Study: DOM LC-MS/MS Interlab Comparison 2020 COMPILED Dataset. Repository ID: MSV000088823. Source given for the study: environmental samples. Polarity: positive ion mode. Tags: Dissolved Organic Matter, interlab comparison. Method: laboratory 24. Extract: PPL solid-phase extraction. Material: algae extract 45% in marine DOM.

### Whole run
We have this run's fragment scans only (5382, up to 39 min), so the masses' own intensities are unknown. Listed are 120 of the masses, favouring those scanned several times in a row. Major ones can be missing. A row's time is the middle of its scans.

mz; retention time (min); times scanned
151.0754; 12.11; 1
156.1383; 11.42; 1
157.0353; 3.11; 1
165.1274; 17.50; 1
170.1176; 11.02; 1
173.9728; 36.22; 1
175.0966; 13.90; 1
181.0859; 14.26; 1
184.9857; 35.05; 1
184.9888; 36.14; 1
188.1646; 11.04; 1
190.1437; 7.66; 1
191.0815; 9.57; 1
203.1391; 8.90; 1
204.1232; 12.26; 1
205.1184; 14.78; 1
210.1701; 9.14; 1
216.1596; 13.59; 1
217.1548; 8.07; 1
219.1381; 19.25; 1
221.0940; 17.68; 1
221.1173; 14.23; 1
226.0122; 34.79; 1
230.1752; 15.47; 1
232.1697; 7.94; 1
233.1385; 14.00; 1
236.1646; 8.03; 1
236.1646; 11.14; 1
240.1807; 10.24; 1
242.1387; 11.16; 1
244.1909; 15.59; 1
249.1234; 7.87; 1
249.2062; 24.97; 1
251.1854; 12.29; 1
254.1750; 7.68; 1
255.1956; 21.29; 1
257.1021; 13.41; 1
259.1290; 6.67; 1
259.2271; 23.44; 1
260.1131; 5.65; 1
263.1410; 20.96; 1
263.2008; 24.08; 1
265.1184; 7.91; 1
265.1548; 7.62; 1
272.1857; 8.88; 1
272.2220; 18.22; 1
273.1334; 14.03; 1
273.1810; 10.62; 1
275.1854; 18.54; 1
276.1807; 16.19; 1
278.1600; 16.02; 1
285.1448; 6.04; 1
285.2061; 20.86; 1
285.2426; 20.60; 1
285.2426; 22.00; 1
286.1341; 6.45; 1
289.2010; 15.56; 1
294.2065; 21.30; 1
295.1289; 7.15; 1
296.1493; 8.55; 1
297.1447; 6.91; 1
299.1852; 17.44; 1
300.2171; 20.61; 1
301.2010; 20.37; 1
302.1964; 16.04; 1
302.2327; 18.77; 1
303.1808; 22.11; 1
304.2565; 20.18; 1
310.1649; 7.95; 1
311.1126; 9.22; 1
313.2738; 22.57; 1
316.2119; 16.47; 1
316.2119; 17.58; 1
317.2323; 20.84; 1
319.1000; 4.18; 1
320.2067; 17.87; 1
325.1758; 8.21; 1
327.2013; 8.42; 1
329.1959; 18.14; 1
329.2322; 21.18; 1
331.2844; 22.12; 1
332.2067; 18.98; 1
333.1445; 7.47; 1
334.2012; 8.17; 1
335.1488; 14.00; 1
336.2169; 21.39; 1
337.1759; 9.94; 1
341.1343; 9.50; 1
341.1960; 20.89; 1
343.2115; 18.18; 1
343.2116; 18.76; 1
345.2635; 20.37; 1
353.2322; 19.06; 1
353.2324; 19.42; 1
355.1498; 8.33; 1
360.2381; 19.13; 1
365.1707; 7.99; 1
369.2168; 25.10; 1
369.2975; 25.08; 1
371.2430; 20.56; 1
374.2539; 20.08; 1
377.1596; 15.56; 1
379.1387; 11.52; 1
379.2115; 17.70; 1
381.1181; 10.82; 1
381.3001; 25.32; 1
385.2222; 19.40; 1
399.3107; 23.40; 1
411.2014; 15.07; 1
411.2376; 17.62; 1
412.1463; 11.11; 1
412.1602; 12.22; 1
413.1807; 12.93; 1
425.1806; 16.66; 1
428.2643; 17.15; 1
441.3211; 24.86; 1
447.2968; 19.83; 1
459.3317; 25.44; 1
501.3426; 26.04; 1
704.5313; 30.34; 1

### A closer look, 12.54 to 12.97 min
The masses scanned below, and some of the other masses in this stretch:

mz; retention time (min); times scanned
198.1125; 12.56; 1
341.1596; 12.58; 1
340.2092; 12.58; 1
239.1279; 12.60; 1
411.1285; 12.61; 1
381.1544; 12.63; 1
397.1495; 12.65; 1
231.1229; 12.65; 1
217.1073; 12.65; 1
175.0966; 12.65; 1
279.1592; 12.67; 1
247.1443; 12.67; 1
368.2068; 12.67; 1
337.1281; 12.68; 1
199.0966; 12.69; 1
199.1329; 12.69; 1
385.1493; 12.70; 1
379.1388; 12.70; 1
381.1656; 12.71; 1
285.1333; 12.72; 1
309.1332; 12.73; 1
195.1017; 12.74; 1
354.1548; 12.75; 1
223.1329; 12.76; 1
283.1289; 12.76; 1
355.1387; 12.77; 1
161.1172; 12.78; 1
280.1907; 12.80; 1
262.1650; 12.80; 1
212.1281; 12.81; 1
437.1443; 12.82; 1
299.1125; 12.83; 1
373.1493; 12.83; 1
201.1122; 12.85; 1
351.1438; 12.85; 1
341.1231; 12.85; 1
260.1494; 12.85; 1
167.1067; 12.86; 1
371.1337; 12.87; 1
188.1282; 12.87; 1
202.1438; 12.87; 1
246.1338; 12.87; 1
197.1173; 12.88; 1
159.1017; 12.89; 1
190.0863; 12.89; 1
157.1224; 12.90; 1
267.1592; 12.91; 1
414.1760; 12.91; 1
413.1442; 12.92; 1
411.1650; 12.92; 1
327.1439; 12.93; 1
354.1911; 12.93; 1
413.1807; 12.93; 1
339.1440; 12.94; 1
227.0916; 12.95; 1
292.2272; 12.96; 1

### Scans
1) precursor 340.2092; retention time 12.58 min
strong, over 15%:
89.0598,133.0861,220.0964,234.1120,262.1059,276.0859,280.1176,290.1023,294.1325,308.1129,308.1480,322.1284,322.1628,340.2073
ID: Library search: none. No formula scored well. Low-mass fragments fit 133.0861 C6H13O3+, 89.0598 C4H9O2+. Often a marker: 133.0861 (polyethylene glycol unit), 89.0598 (polyethylene glycol unit); isomers are possible.

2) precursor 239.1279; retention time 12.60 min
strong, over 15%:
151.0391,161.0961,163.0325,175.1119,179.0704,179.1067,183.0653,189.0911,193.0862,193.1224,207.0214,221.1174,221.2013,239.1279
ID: C13H19O4+; most likely C13H18O4 as [M+H]+. No structure assigned. Estimated probability 0.77.
Peak formulas, by exact mass:
- 151.0391: C8H7O3+ loss of C5H12O
- 161.0961: C11H13O+ loss of C2H6O3
- 175.1119: C12H15O+ loss of CH2O2 + H2O
- 179.0704: C10H11O3+ loss of C3H8O
- 179.1067: C11H15O2+ loss of C2H4O2
- 183.0653: C9H11O4+ loss of C4H8
- 189.0911: C12H13O2+
- 193.0862: C11H13O3+ loss of C2H6O
- 193.1224: C12H17O2+ loss of CH2O2
- 221.1174: C13H17O3+ loss of H2O
- 239.1279: C13H19O4+ (precursor)

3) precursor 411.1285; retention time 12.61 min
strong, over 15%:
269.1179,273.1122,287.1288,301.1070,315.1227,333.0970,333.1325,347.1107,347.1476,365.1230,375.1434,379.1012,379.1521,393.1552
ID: C19H23O10+; most likely C19H22O10 as [M+H]+. No structure assigned. Estimated probability 0.84.
Peak formulas, by exact mass:
- 269.1179: C17H17O3+ loss of C2H6O7
- 273.1122: C16H17O4+ loss of C3H6O6
- 287.1288: C17H19O4+ loss of C2H4O6
- 301.1070: C17H17O5+ loss of C2H6O5
- 315.1227: C18H19O5+ loss of CH4O5
- 333.0970: C17H17O7+ loss of C2H6O3
- 365.1230: C18H21O8+ loss of CH2O2

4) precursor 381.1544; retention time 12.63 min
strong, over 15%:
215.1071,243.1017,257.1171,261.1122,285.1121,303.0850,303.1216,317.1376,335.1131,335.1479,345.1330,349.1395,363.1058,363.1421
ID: C19H25O8+; most likely C19H24O8 as [M+H]+. No structure assigned. Estimated probability 0.95.
Peak formulas, by exact mass:
- 215.1071: C14H15O2+ loss of C5H10O6
- 243.1017: C15H15O3+ loss of C4H10O5
- 257.1171: C16H17O3+ loss of C3H8O5
- 261.1122: C15H17O4+ loss of C4H8O4
- 285.1121: C17H17O4+
- 335.1131: C17H19O7+ loss of C2H6O
- 345.1330: C19H21O6+ loss of 2 H2O

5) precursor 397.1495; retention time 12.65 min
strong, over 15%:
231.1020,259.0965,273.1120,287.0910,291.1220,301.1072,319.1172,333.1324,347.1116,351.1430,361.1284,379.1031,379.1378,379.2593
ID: C19H25O9+; most likely C19H24O9 as [M+H]+. No structure assigned. Estimated probability 0.94.
Peak formulas, by exact mass:
- 231.1020: C14H15O3+ loss of C5H10O6
- 259.0965: C15H15O4+ loss of C4H10O5
- 273.1120: C16H17O4+ loss of C3H8O5
- 287.0910: C16H15O5+
- 301.1072: C17H17O5+
- 319.1172: C17H19O6+ loss of C2H6O3
- 361.1284: C19H21O7+ loss of 2 H2O

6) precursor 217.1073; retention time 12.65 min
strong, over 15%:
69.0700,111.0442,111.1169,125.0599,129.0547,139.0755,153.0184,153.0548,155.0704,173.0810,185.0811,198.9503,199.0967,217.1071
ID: Ion formula probably C10H17O5+. Estimated probability 0.81.
Peak formulas, by exact mass:
- 69.0700: C5H9+ loss of C5H8O5
- 111.0442: C6H7O2+ loss of C4H10O3
- 111.1169: C8H15+ loss of C2H2O5
- 125.0599: C7H9O2+ loss of C3H8O3
- 129.0547: C6H9O3+ loss of C4H8O2
- 139.0755: C8H11O2+ loss of C2H6O3
- 153.0548: C8H9O3+
- 155.0704: C8H11O3+ loss of C2H6O2
- 173.0810: C8H13O4+ loss of C2H4O
- 185.0811: C9H13O4+ loss of CH4O
- 199.0967: C10H15O4+ loss of H2O
- 217.1071: C10H17O5+ (precursor)

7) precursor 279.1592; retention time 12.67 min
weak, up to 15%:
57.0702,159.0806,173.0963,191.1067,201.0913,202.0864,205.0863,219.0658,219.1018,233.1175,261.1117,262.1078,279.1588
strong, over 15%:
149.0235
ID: Likely Dibutyl phthalate, CCCCOC(=O)c1ccccc1C(=O)OCCCC or a close isomer (C16H22O4, [M+H]+). Estimated probability 0.80. Likely class: Benzene and substituted derivatives.
Peak formulas, by exact mass:
- 57.0702: C4H9+
- 149.0235: C8H5O3+ loss of C8H18O
- 159.0806: C11H11O+ loss of C5H12O3
- 173.0963: C12H13O+ loss of C4H10O3
- 191.1067: C12H15O2+ loss of C4H8O2
- 201.0913: C13H13O2+
- 205.0863: C12H13O3+ loss of C4H10O
- 219.1018: C13H15O3+ loss of C3H8O
- 233.1175: C14H17O3+ loss of C2H6O
- 279.1588: C16H23O4+ (precursor)
Ranked candidates for C16H22O4 [M+H]+:
- Dibutyl phthalate, CCCCOC(=O)c1ccccc1C(=O)OCCCC 45%
- Diisobutyl phthalate, CC(C)COC(=O)c1ccccc1C(=O)OCC(C)C 12%
- Dibutyl terephthalate, CCCCOC(=O)c1ccc(C(=O)OCCCC)cc1 8%
- di-sec-butyl phthalate, CCC(C)OC(=O)c1ccccc1C(=O)OC(C)CC 4%
- other 31%

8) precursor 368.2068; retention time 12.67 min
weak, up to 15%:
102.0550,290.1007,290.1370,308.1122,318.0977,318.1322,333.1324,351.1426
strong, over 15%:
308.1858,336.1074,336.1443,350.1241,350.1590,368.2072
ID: Ion formula C19H30NO6+; adduct and structure open. This scan alone may not settle the call.

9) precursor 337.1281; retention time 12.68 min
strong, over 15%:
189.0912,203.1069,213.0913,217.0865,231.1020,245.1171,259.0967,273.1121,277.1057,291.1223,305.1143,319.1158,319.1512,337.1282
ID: Ion formula C17H21O7+; adduct and structure open. Estimated probability 0.99.
Peak formulas, by exact mass:
- 189.0912: C12H13O2+ loss of C5H8O5
- 203.1069: C13H15O2+ loss of C4H6O5
- 213.0913: C14H13O2+ loss of C3H8O5
- 217.0865: C13H13O3+ loss of C4H8O4
- 231.1020: C14H15O3+ loss of C3H6O4
- 245.1171: C15H17O3+ loss of C2H4O4
- 259.0967: C15H15O4+ loss of C2H6O3
- 273.1121: C16H17O4+ loss of CH2O2 + H2O
- 291.1223: C16H19O5+ loss of CH2O2
- 337.1282: C17H21O7+ (precursor)

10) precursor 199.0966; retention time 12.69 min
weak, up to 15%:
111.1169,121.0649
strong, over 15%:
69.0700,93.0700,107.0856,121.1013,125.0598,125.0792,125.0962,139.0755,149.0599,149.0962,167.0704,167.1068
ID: Ion formula C10H15O4+; adduct and structure open. Estimated probability 1.00.
Peak formulas, by exact mass:
- 69.0700: C5H9+ loss of C5H6O4
- 93.0700: C7H9+ loss of C3H6O4
- 107.0856: C8H11+ loss of C2H4O4
- 111.1169: C8H15+ loss of C2O4
- 121.0649: C8H9O+ loss of C2H6O3
- 121.1013: C9H13+ loss of CH2O4
- 125.0598: C7H9O2+ loss of C3H6O2
- 125.0962: C8H13O+ loss of C2H2O3
- 139.0755: C8H11O2+ loss of C2H4O2
- 149.0599: C9H9O2+
- 167.0704: C9H11O3+ loss of CH4O

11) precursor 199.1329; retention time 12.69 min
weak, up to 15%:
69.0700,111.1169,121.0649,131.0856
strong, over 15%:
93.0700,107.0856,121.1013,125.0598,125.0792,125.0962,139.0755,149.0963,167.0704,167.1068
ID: C11H19O3+; most likely C11H18O3 as [M+H]+. No structure assigned. Estimated probability 0.77.
Peak formulas, by exact mass:
- 69.0700: C5H9+ loss of C6H10O3
- 93.0700: C7H9+ loss of C4H10O3
- 107.0856: C8H11+ loss of C3H8O3
- 111.1169: C8H15+ loss of C3H4O3
- 121.0649: C8H9O+
- 121.1013: C9H13+ loss of C2H6O3
- 125.0598: C7H9O2+ loss of C4H10O
- 125.0962: C8H13O+ loss of C3H6O2
- 131.0856: C10H11+
- 139.0755: C8H11O2+ loss of C3H8O
- 149.0963: C10H13O+
- 167.1068: C10H15O2+ loss of CH4O

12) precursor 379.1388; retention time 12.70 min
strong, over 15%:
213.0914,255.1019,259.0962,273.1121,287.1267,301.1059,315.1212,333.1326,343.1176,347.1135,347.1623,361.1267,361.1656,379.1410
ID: Ion formula C19H23O8+; adduct and structure open. Estimated probability 0.93.
Peak formulas, by exact mass:
- 213.0914: C14H13O2+ loss of C5H10O6
- 255.1019: C16H15O3+ loss of C3H8O5
- 259.0962: C15H15O4+ loss of C4H8O4
- 273.1121: C16H17O4+ loss of C3H6O4
- 343.1176: C19H19O6+ loss of 2 H2O
- 347.1135: C18H19O7+ loss of CH4O
- 379.1410: C19H23O8+ (precursor)

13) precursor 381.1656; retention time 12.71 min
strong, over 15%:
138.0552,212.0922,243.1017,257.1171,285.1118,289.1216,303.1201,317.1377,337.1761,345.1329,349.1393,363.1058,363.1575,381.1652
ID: Ion formula probably C18H25N2O7+. Estimated probability 0.75.
Peak formulas, by exact mass:
- 138.0552: C7H8NO2+
- 212.0922: C10H14NO4+ loss of C8H11NO3
- 243.1017: C15H15O3+ loss of C3H10N2O4
- 257.1171: C16H17O3+ loss of C2H8N2O4
- 285.1118: C17H17O4+
- 337.1761: C17H25N2O5+ loss of CO2
- 349.1393: C17H21N2O6+ loss of CH4O
- 381.1652: C18H25N2O7+ (precursor)

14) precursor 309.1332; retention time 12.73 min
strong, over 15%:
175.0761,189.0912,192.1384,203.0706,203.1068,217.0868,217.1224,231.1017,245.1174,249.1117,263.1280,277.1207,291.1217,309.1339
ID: C16H21O6+; most likely C16H20O6 as [M+H]+. No structure assigned. Estimated probability 0.79.
Peak formulas, by exact mass:
- 175.0761: C11H11O2+ loss of C5H10O4
- 189.0912: C12H13O2+ loss of C4H8O4
- 203.0706: C12H11O3+ loss of C4H10O3
- 203.1068: C13H15O2+ loss of C3H6O4
- 217.0868: C13H13O3+ loss of C3H8O3
- 217.1224: C14H17O2+ loss of C2H4O4
- 231.1017: C14H15O3+ loss of C2H6O3
- 245.1174: C15H17O3+ loss of CH2O2 + H2O
- 249.1117: C14H17O4+ loss of C2H4O2
- 263.1280: C15H19O4+ loss of CH2O2
- 309.1339: C16H21O6+ (precursor)

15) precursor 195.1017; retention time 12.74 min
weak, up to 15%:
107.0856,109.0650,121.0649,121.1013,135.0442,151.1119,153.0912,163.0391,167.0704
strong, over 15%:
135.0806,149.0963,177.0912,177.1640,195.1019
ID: Ion formula C11H15O3+; adduct and structure open. Estimated probability 1.00.
Peak formulas, by exact mass:
- 107.0856: C8H11+ loss of C3H4O3
- 109.0650: C7H9O+ loss of C4H6O2
- 121.0649: C8H9O+ loss of C3H6O2
- 121.1013: C9H13+ loss of C2H2O3
- 135.0442: C8H7O2+ loss of C3H8O
- 135.0806: C9H11O+ loss of C2H4O2
- 149.0963: C10H13O+ loss of CH2O2
- 151.1119: C10H15O+ loss of CO2
- 153.0912: C9H13O2+ loss of C2H2O
- 167.0704: C9H11O3+ loss of C2H4
- 177.0912: C11H13O2+ loss of H2O
- 195.1019: C11H15O3+ (precursor)

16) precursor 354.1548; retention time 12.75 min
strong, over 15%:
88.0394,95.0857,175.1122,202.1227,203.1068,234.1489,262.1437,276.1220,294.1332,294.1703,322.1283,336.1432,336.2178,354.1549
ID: C17H24NO7+; most likely C17H23NO7 as [M+H]+. No structure assigned. Estimated probability 0.80.
Peak formulas, by exact mass:
- 88.0394: C3H6NO2+
- 95.0857: C7H11+
- 175.1122: C12H15O+ loss of C5H9NO6
- 202.1227: C13H16NO+ loss of C4H8O6
- 203.1068: C13H15O2+ loss of C4H9NO5
- 234.1489: C14H20NO2+ loss of C3H4O5
- 262.1437: C15H20NO3+ loss of C2H4O4
- 294.1332: C15H20NO5+ loss of C2H4O2
- 322.1283: C16H20NO6+ loss of CH4O
- 354.1549: C17H24NO7+ (precursor)

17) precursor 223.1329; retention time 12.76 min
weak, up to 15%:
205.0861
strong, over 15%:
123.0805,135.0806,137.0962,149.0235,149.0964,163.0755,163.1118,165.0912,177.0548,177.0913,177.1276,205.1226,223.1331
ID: C13H19O3+; most likely C13H18O3 as [M+H]+. No structure assigned. Estimated probability 0.76.
Peak formulas, by exact mass:
- 123.0805: C8H11O+ loss of C5H8O2
- 135.0806: C9H11O+ loss of C4H8O2
- 137.0962: C9H13O+ loss of C4H6O2
- 149.0964: C10H13O+ loss of C3H6O2
- 163.0755: C10H11O2+ loss of C3H8O
- 163.1118: C11H15O+ loss of C2H4O2
- 165.0912: C10H13O2+ loss of C3H6O
- 177.0913: C11H13O2+ loss of C2H6O
- 177.1276: C12H17O+ loss of CH2O2
- 205.1226: C13H17O2+ loss of H2O
- 223.1331: C13H19O3+ (precursor)

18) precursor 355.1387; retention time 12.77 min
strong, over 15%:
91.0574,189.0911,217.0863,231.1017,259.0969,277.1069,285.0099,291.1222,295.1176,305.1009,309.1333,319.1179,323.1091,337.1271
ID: C17H23O8+; most likely C17H22O8 as [M+H]+. No structure assigned. Estimated probability 0.97.
Peak formulas, by exact mass:
- 189.0911: C12H13O2+ loss of C5H10O6
- 217.0863: C13H13O3+ loss of C4H10O5
- 231.1017: C14H15O3+ loss of C3H8O5
- 259.0969: C15H15O4+
- 277.1069: C15H17O5+ loss of C2H6O3
- 291.1222: C16H19O5+ loss of CH2O2 + H2O
- 295.1176: C15H19O6+ loss of C2H4O2
- 309.1333: C16H21O6+ loss of CH2O2
- 319.1179: C17H19O6+ loss of 2 H2O

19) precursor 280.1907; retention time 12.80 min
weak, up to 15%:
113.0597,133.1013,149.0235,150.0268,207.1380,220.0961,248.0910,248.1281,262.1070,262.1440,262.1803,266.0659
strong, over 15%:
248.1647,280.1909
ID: C16H26NO3+; most likely C16H25NO3 as [M+H]+. No structure assigned. Estimated probability 0.77.
Peak formulas, by exact mass:
- 113.0597: C6H9O2+ loss of C10H17NO
- 133.1013: C10H13+ loss of C6H13NO3
- 149.0235: C8H5O3+
- 207.1380: C13H19O2+ loss of C3H7NO
- 248.1647: C15H22NO2+ loss of CH4O
- 262.1803: C16H24NO2+ loss of H2O
- 280.1909: C16H26NO3+ (precursor)

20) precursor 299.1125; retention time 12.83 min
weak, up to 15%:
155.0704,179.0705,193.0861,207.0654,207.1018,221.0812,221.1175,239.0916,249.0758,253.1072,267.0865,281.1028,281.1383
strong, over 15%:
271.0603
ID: Ion formula probably C14H19O7+. Some main peaks are unassigned, so the spectrum may be mixed.

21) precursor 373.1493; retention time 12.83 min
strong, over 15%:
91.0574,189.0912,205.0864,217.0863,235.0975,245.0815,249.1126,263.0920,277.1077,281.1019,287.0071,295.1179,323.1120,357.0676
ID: Ion formula probably C17H25O9+. Estimated probability 0.79.
Peak formulas, by exact mass:
- 189.0912: C12H13O2+ loss of C5H12O7
- 205.0864: C12H13O3+ loss of C5H12O6
- 235.0975: C13H15O4+ loss of C4H10O5
- 245.0815: C14H13O4+
- 249.1126: C14H17O4+ loss of C3H8O5
- 263.0920: C14H15O5+
- 277.1077: C15H17O5+
- 281.1019: C14H17O6+ loss of C3H8O3
- 295.1179: C15H19O6+ loss of C2H6O3
- 323.1120: C16H19O7+

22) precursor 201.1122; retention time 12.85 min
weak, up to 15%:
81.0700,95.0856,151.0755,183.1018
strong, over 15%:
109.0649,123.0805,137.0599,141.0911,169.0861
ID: Ion formula C10H17O4+; adduct and structure open. Estimated probability 1.00.
Peak formulas, by exact mass:
- 81.0700: C6H9+ loss of C4H8O4
- 95.0856: C7H11+ loss of C3H6O4
- 109.0649: C7H9O+ loss of C3H8O3
- 123.0805: C8H11O+ loss of C2H6O3
- 137.0599: C8H9O2+
- 141.0911: C8H13O2+ loss of C2H4O2
- 151.0755: C9H11O2+
- 169.0861: C9H13O3+ loss of CH4O
- 183.1018: C10H15O3+ loss of H2O

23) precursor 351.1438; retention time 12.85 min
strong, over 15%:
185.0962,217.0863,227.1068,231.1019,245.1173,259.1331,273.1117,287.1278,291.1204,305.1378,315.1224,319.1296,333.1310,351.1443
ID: C18H23O7+; most likely C18H22O7 as [M+H]+. No structure assigned. Estimated probability 0.87.
Peak formulas, by exact mass:
- 185.0962: C13H13O+ loss of C5H10O6
- 217.0863: C13H13O3+ loss of C5H10O4
- 227.1068: C15H15O2+ loss of C3H8O5
- 231.1019: C14H15O3+ loss of C4H8O4
- 245.1173: C15H17O3+ loss of C3H6O4
- 259.1331: C16H19O3+ loss of C2H4O4
- 273.1117: C16H17O4+ loss of C2H6O3
- 287.1278: C17H19O4+ loss of CH2O2 + H2O
- 305.1378: C17H21O5+ loss of CH2O2
- 315.1224: C18H19O5+ loss of 2 H2O
- 351.1443: C18H23O7+ (precursor)

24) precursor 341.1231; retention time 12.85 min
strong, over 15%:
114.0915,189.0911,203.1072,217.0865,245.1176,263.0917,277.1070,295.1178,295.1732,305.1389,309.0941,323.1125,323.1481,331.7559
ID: C16H21O8+; most likely C16H20O8 as [M+H]+. No structure assigned. Estimated probability 0.83.
Peak formulas, by exact mass:
- 189.0911: C12H13O2+ loss of C4H8O6
- 203.1072: C13H15O2+ loss of C3H6O6
- 217.0865: C13H13O3+ loss of C3H8O5
- 245.1176: C15H17O3+ loss of CH4O5
- 263.0917: C14H15O5+ loss of C2H6O3
- 277.1070: C15H17O5+ loss of CH2O2 + H2O
- 295.1178: C15H19O6+ loss of CH2O2
- 323.1125: C16H19O7+ loss of H2O

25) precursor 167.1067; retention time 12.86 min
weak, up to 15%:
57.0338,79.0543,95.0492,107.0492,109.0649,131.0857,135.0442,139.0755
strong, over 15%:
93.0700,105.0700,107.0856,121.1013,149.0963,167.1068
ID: Ion formula C10H15O2+; adduct and structure open. Possibly formed in the source. Estimated probability 1.00.
Peak formulas, by exact mass:
- 57.0338: C3H5O+ loss of C7H10O
- 79.0543: C6H7+ loss of C4H8O2
- 93.0700: C7H9+ loss of C3H6O2
- 95.0492: C6H7O+ loss of C4H8O
- 105.0700: C8H9+ loss of C2H6O2
- 107.0492: C7H7O+ loss of C3H8O
- 107.0856: C8H11+ loss of C2H4O2
- 109.0649: C7H9O+ loss of C3H6O
- 121.1013: C9H13+ loss of CH2O2
- 131.0857: C10H11+ loss of 2 H2O
- 139.0755: C8H11O2+ loss of C2H4
- 149.0963: C10H13O+ loss of H2O
- 167.1068: C10H15O2+ (precursor)

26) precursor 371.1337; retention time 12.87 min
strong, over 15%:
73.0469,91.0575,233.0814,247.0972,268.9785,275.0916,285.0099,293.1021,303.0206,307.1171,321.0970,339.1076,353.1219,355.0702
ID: C17H23O9+; most likely C17H22O9 as [M+H]+. No structure assigned.

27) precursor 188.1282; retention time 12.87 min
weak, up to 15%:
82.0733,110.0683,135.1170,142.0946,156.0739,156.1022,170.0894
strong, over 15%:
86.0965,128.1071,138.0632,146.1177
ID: C9H18NO3+; most likely C9H17NO3 as [M+H]+. No structure assigned. Estimated probability 0.89. Likely class: Carboxylic acids and derivatives.
Peak formulas, by exact mass:
- 86.0965: C5H12N+ loss of C4H6O3
- 128.1071: C7H14NO+ loss of C2H4O2
- 146.1177: C7H16NO2+ loss of C2H2O
- 156.1022: C8H14NO2+ loss of CH4O

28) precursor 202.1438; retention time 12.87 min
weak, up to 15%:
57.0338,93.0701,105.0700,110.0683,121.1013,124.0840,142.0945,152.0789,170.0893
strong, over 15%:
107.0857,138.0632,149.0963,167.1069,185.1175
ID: C10H20NO3+; most likely C10H16O3 as [M+NH4]+. No structure assigned. Estimated probability 0.95. Likely class: Lactones.
Peak formulas, by exact mass:
- 57.0338: C3H5O+ loss of C7H15NO2
- 93.0701: C7H9+
- 105.0700: C8H9+
- 107.0857: C8H11+
- 121.1013: C9H13+
- 149.0963: C10H13O+ loss of 2 H2O + NH3
- 167.1069: C10H15O2+ loss of H2O + NH3
- 185.1175: C10H17O3+ loss of NH3
Ranked candidates for C10H16O3 [M+NH4]+:
- CC(=O)CCCCC1CCC(=O)O1 (in silico) 17%
- CC(=O)CCC1CC(=O)OC1(C)C 3%
- 6,6-dimethyl-5-(2-oxopropyl)oxan-2-one, CC(=O)CC1CCC(=O)OC1(C)C 3%
- other 77%

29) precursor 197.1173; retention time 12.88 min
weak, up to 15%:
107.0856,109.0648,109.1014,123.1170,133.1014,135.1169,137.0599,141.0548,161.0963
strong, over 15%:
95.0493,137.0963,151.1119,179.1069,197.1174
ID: Ion formula C11H17O3+; adduct and structure open. Estimated probability 1.00.
Peak formulas, by exact mass:
- 95.0493: C6H7O+ loss of C5H10O2
- 107.0856: C8H11+ loss of C3H6O3
- 109.0648: C7H9O+ loss of C4H8O2
- 109.1014: C8H13+ loss of C3H4O3
- 123.1170: C9H15+ loss of C2H2O3
- 133.1014: C10H13+ loss of CH2O2 + H2O
- 135.1169: C10H15+ loss of CH2O3
- 137.0599: C8H9O2+ loss of C3H8O
- 137.0963: C9H13O+ loss of C2H4O2
- 141.0548: C7H9O3+ loss of C4H8
- 151.1119: C10H15O+ loss of CH2O2
- 161.0963: C11H13O+ loss of 2 H2O
- 179.1069: C11H15O2+ loss of H2O
- 197.1174: C11H17O3+ (precursor)
Ranked candidates for C11H16O3 [M+H]+:
- Loliolide, CC1(C)CC(O)CC2(C)OC(=O)C=C12 18%
- other 82%

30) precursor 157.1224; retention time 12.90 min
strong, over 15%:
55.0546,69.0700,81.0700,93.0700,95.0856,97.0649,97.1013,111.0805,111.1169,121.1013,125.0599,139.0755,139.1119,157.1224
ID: C9H17O2+; most likely C9H16O2 as [M+H]+. No structure assigned. Estimated probability 0.98.
Peak formulas, by exact mass:
- 55.0546: C4H7+ loss of C5H10O2
- 69.0700: C5H9+ loss of C4H8O2
- 81.0700: C6H9+ loss of C3H8O2
- 93.0700: C7H9+
- 95.0856: C7H11+ loss of C2H6O2
- 97.0649: C6H9O+ loss of C3H8O
- 97.1013: C7H13+ loss of C2H4O2
- 111.0805: C7H11O+ loss of C2H6O
- 111.1169: C8H15+ loss of CH2O2
- 121.1013: C9H13+ loss of 2 H2O
- 139.1119: C9H15O+ loss of H2O
- 157.1224: C9H17O2+ (precursor)

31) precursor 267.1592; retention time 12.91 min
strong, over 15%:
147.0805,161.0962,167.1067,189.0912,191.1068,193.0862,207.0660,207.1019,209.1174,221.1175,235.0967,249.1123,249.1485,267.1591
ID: Ion formula C15H23O4+; adduct and structure open. Estimated probability 0.99.
Peak formulas, by exact mass:
- 147.0805: C10H11O+ loss of C5H12O3
- 161.0962: C11H13O+ loss of C4H10O3
- 167.1067: C10H15O2+ loss of C5H8O2
- 189.0912: C12H13O2+
- 191.1068: C12H15O2+ loss of C3H8O2
- 193.0862: C11H13O3+ loss of C4H10O
- 207.1019: C12H15O3+ loss of C3H8O
- 209.1174: C12H17O3+ loss of C3H6O
- 221.1175: C13H17O3+ loss of C2H6O
- 249.1485: C15H21O3+ loss of H2O
- 267.1591: C15H23O4+ (precursor)

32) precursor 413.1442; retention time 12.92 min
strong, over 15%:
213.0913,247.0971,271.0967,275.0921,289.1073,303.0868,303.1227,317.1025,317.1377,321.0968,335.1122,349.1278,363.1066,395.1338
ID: C19H25O10+; most likely C19H24O10 as [M+H]+. No structure assigned. Estimated probability 0.89.
Peak formulas, by exact mass:
- 213.0913: C14H13O2+
- 247.0971: C14H15O4+ loss of C5H10O6
- 271.0967: C16H15O4+
- 275.0921: C15H15O5+ loss of C4H10O5
- 289.1073: C16H17O5+ loss of C3H8O5
- 303.0868: C16H15O6+
- 303.1227: C17H19O5+ loss of C2H6O5
- 317.1025: C17H17O6+
- 321.0968: C16H17O7+ loss of C3H8O3
- 335.1122: C17H19O7+ loss of C2H6O3
- 349.1278: C18H21O7+ loss of CH2O2 + H2O
- 395.1338: C19H23O9+ loss of H2O

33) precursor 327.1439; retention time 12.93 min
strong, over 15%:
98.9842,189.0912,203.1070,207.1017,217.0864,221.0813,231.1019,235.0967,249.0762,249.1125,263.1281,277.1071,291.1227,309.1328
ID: C16H23O7+; most likely C16H22O7 as [M+H]+. No structure assigned. Estimated probability 0.86.
Peak formulas, by exact mass:
- 189.0912: C12H13O2+ loss of C4H10O5
- 203.1070: C13H15O2+ loss of C3H8O5
- 207.1017: C12H15O3+ loss of C4H8O4
- 217.0864: C13H13O3+
- 221.0813: C12H13O4+ loss of C4H10O3
- 231.1019: C14H15O3+
- 235.0967: C13H15O4+ loss of C3H8O3
- 249.0762: C13H13O5+
- 249.1125: C14H17O4+ loss of C2H6O3
- 263.1281: C15H19O4+ loss of CH2O2 + H2O
- 277.1071: C15H17O5+
- 291.1227: C16H19O5+ loss of 2 H2O
- 309.1328: C16H21O6+ loss of H2O

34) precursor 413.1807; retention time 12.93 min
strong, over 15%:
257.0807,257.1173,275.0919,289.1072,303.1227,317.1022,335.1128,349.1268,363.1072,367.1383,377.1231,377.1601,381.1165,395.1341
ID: C20H29O9+; most likely C20H28O9 as [M+H]+. No structure assigned. Estimated probability 0.88.
Peak formulas, by exact mass:
- 303.1227: C17H19O5+
- 317.1022: C17H17O6+
- 335.1128: C17H19O7+
- 367.1383: C18H23O8+ loss of C2H6O
- 377.1601: C20H25O7+ loss of 2 H2O

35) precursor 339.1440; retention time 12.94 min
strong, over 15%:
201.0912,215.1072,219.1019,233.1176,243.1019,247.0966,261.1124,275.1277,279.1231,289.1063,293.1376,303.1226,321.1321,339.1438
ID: C17H23O7+; most likely C17H22O7 as [M+H]+. No structure assigned. Estimated probability 0.91.
Peak formulas, by exact mass:
- 201.0912: C13H13O2+ loss of C4H10O5
- 215.1072: C14H15O2+ loss of C3H8O5
- 219.1019: C13H15O3+ loss of C4H8O4
- 233.1176: C14H17O3+ loss of C3H6O4
- 243.1019: C15H15O3+
- 247.0966: C14H15O4+ loss of C3H8O3
- 261.1124: C15H17O4+ loss of C2H6O3
- 275.1277: C16H19O4+ loss of CH2O2 + H2O
- 279.1231: C15H19O5+ loss of C2H4O2
- 303.1226: C17H19O5+ loss of 2 H2O
- 339.1438: C17H23O7+ (precursor)

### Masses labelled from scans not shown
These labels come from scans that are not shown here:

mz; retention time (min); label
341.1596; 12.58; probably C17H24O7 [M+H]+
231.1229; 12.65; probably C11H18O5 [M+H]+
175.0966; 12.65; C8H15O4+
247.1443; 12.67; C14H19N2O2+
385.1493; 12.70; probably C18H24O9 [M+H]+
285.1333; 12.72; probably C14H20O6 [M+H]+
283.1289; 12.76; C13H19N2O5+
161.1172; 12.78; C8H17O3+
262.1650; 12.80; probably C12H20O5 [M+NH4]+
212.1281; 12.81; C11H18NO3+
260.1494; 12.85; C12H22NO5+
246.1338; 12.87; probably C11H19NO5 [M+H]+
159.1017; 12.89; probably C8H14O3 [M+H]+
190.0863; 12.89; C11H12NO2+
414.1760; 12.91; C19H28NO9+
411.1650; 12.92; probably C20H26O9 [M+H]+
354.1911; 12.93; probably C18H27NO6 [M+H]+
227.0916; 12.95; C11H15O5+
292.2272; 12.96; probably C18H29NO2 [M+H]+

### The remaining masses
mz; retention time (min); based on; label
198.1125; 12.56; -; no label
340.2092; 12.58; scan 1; no label
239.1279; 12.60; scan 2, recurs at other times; probably C13H18O4 [M+H]+ (perhaps background, or a peak's tail)
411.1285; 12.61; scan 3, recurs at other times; probably C19H22O10 [M+H]+ (perhaps background, or a peak's tail)
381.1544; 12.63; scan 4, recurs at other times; probably C19H24O8 [M+H]+ (perhaps background, or a peak's tail)
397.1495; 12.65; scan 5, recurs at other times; probably C19H24O9 [M+H]+ (perhaps background, or a peak's tail)
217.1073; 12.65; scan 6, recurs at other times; tentatively C10H17O5+ (perhaps background, or a peak's tail)
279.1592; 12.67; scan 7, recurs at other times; likely Dibutyl phthalate or an isomer, C16H22O4 [M+H]+, usually a lab contaminant (perhaps background, or a peak's tail)
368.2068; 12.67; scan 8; probably C19H30NO6+
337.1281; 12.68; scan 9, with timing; probably [M+H-NH3]+ of the molecule that gives 354.1548 (C17H23NO7)
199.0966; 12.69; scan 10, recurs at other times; C10H15O4+ (perhaps background, or a peak's tail)
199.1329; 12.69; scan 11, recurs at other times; probably C11H18O3 [M+H]+ (perhaps background, or a peak's tail)
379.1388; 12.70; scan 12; C19H23O8+
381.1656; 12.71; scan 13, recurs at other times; tentatively C18H25N2O7+ (perhaps background, or a peak's tail)
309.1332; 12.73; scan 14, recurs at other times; probably C16H20O6 [M+H]+ (perhaps background, or a peak's tail)
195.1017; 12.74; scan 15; C11H15O3+
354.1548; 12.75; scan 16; probably C17H23NO7 [M+H]+
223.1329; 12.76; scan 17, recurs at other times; probably C13H18O3 [M+H]+ (perhaps background, or a peak's tail)
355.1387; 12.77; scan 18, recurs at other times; probably C17H22O8 [M+H]+ (perhaps background, or a peak's tail)
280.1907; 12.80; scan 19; probably C16H25NO3 [M+H]+
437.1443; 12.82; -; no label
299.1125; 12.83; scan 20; tentatively C14H19O7+ (the spectrum may be mixed)
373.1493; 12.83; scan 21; tentatively C17H25O9+
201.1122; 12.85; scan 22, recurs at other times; C10H17O4+ (perhaps background, or a peak's tail)
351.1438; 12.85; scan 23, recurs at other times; probably C18H22O7 [M+H]+ (perhaps background, or a peak's tail)
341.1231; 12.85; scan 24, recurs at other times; probably C16H20O8 [M+H]+ (perhaps background, or a peak's tail)
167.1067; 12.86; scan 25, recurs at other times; C10H15O2+ (perhaps background, or a peak's tail)
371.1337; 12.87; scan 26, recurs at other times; probably C17H22O9 [M+H]+ (perhaps background, or a peak's tail)
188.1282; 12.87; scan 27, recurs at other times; probably C9H17NO3 [M+H]+ (perhaps background, or a peak's tail)
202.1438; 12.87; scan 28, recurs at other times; probably C10H16O3 [M+NH4]+ (perhaps background, or a peak's tail)
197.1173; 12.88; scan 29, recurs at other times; C11H17O3+ (perhaps background, or a peak's tail)
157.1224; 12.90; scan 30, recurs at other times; probably C9H16O2 [M+H]+ (perhaps background, or a peak's tail)
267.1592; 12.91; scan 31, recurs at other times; C15H23O4+ (perhaps background, or a peak's tail)
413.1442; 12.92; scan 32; probably C19H24O10 [M+H]+
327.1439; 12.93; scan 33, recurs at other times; probably C16H22O7 [M+H]+ (perhaps background, or a peak's tail)
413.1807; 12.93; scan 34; probably C20H28O9 [M+H]+
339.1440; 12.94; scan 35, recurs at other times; probably C17H22O7 [M+H]+ (perhaps background, or a peak's tail)

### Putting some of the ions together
- At 12.75 min, 2 masses probably come from one molecule, C17H23NO7: 354.1548 [M+H]+ and 337.1281 [M+H-NH3]+.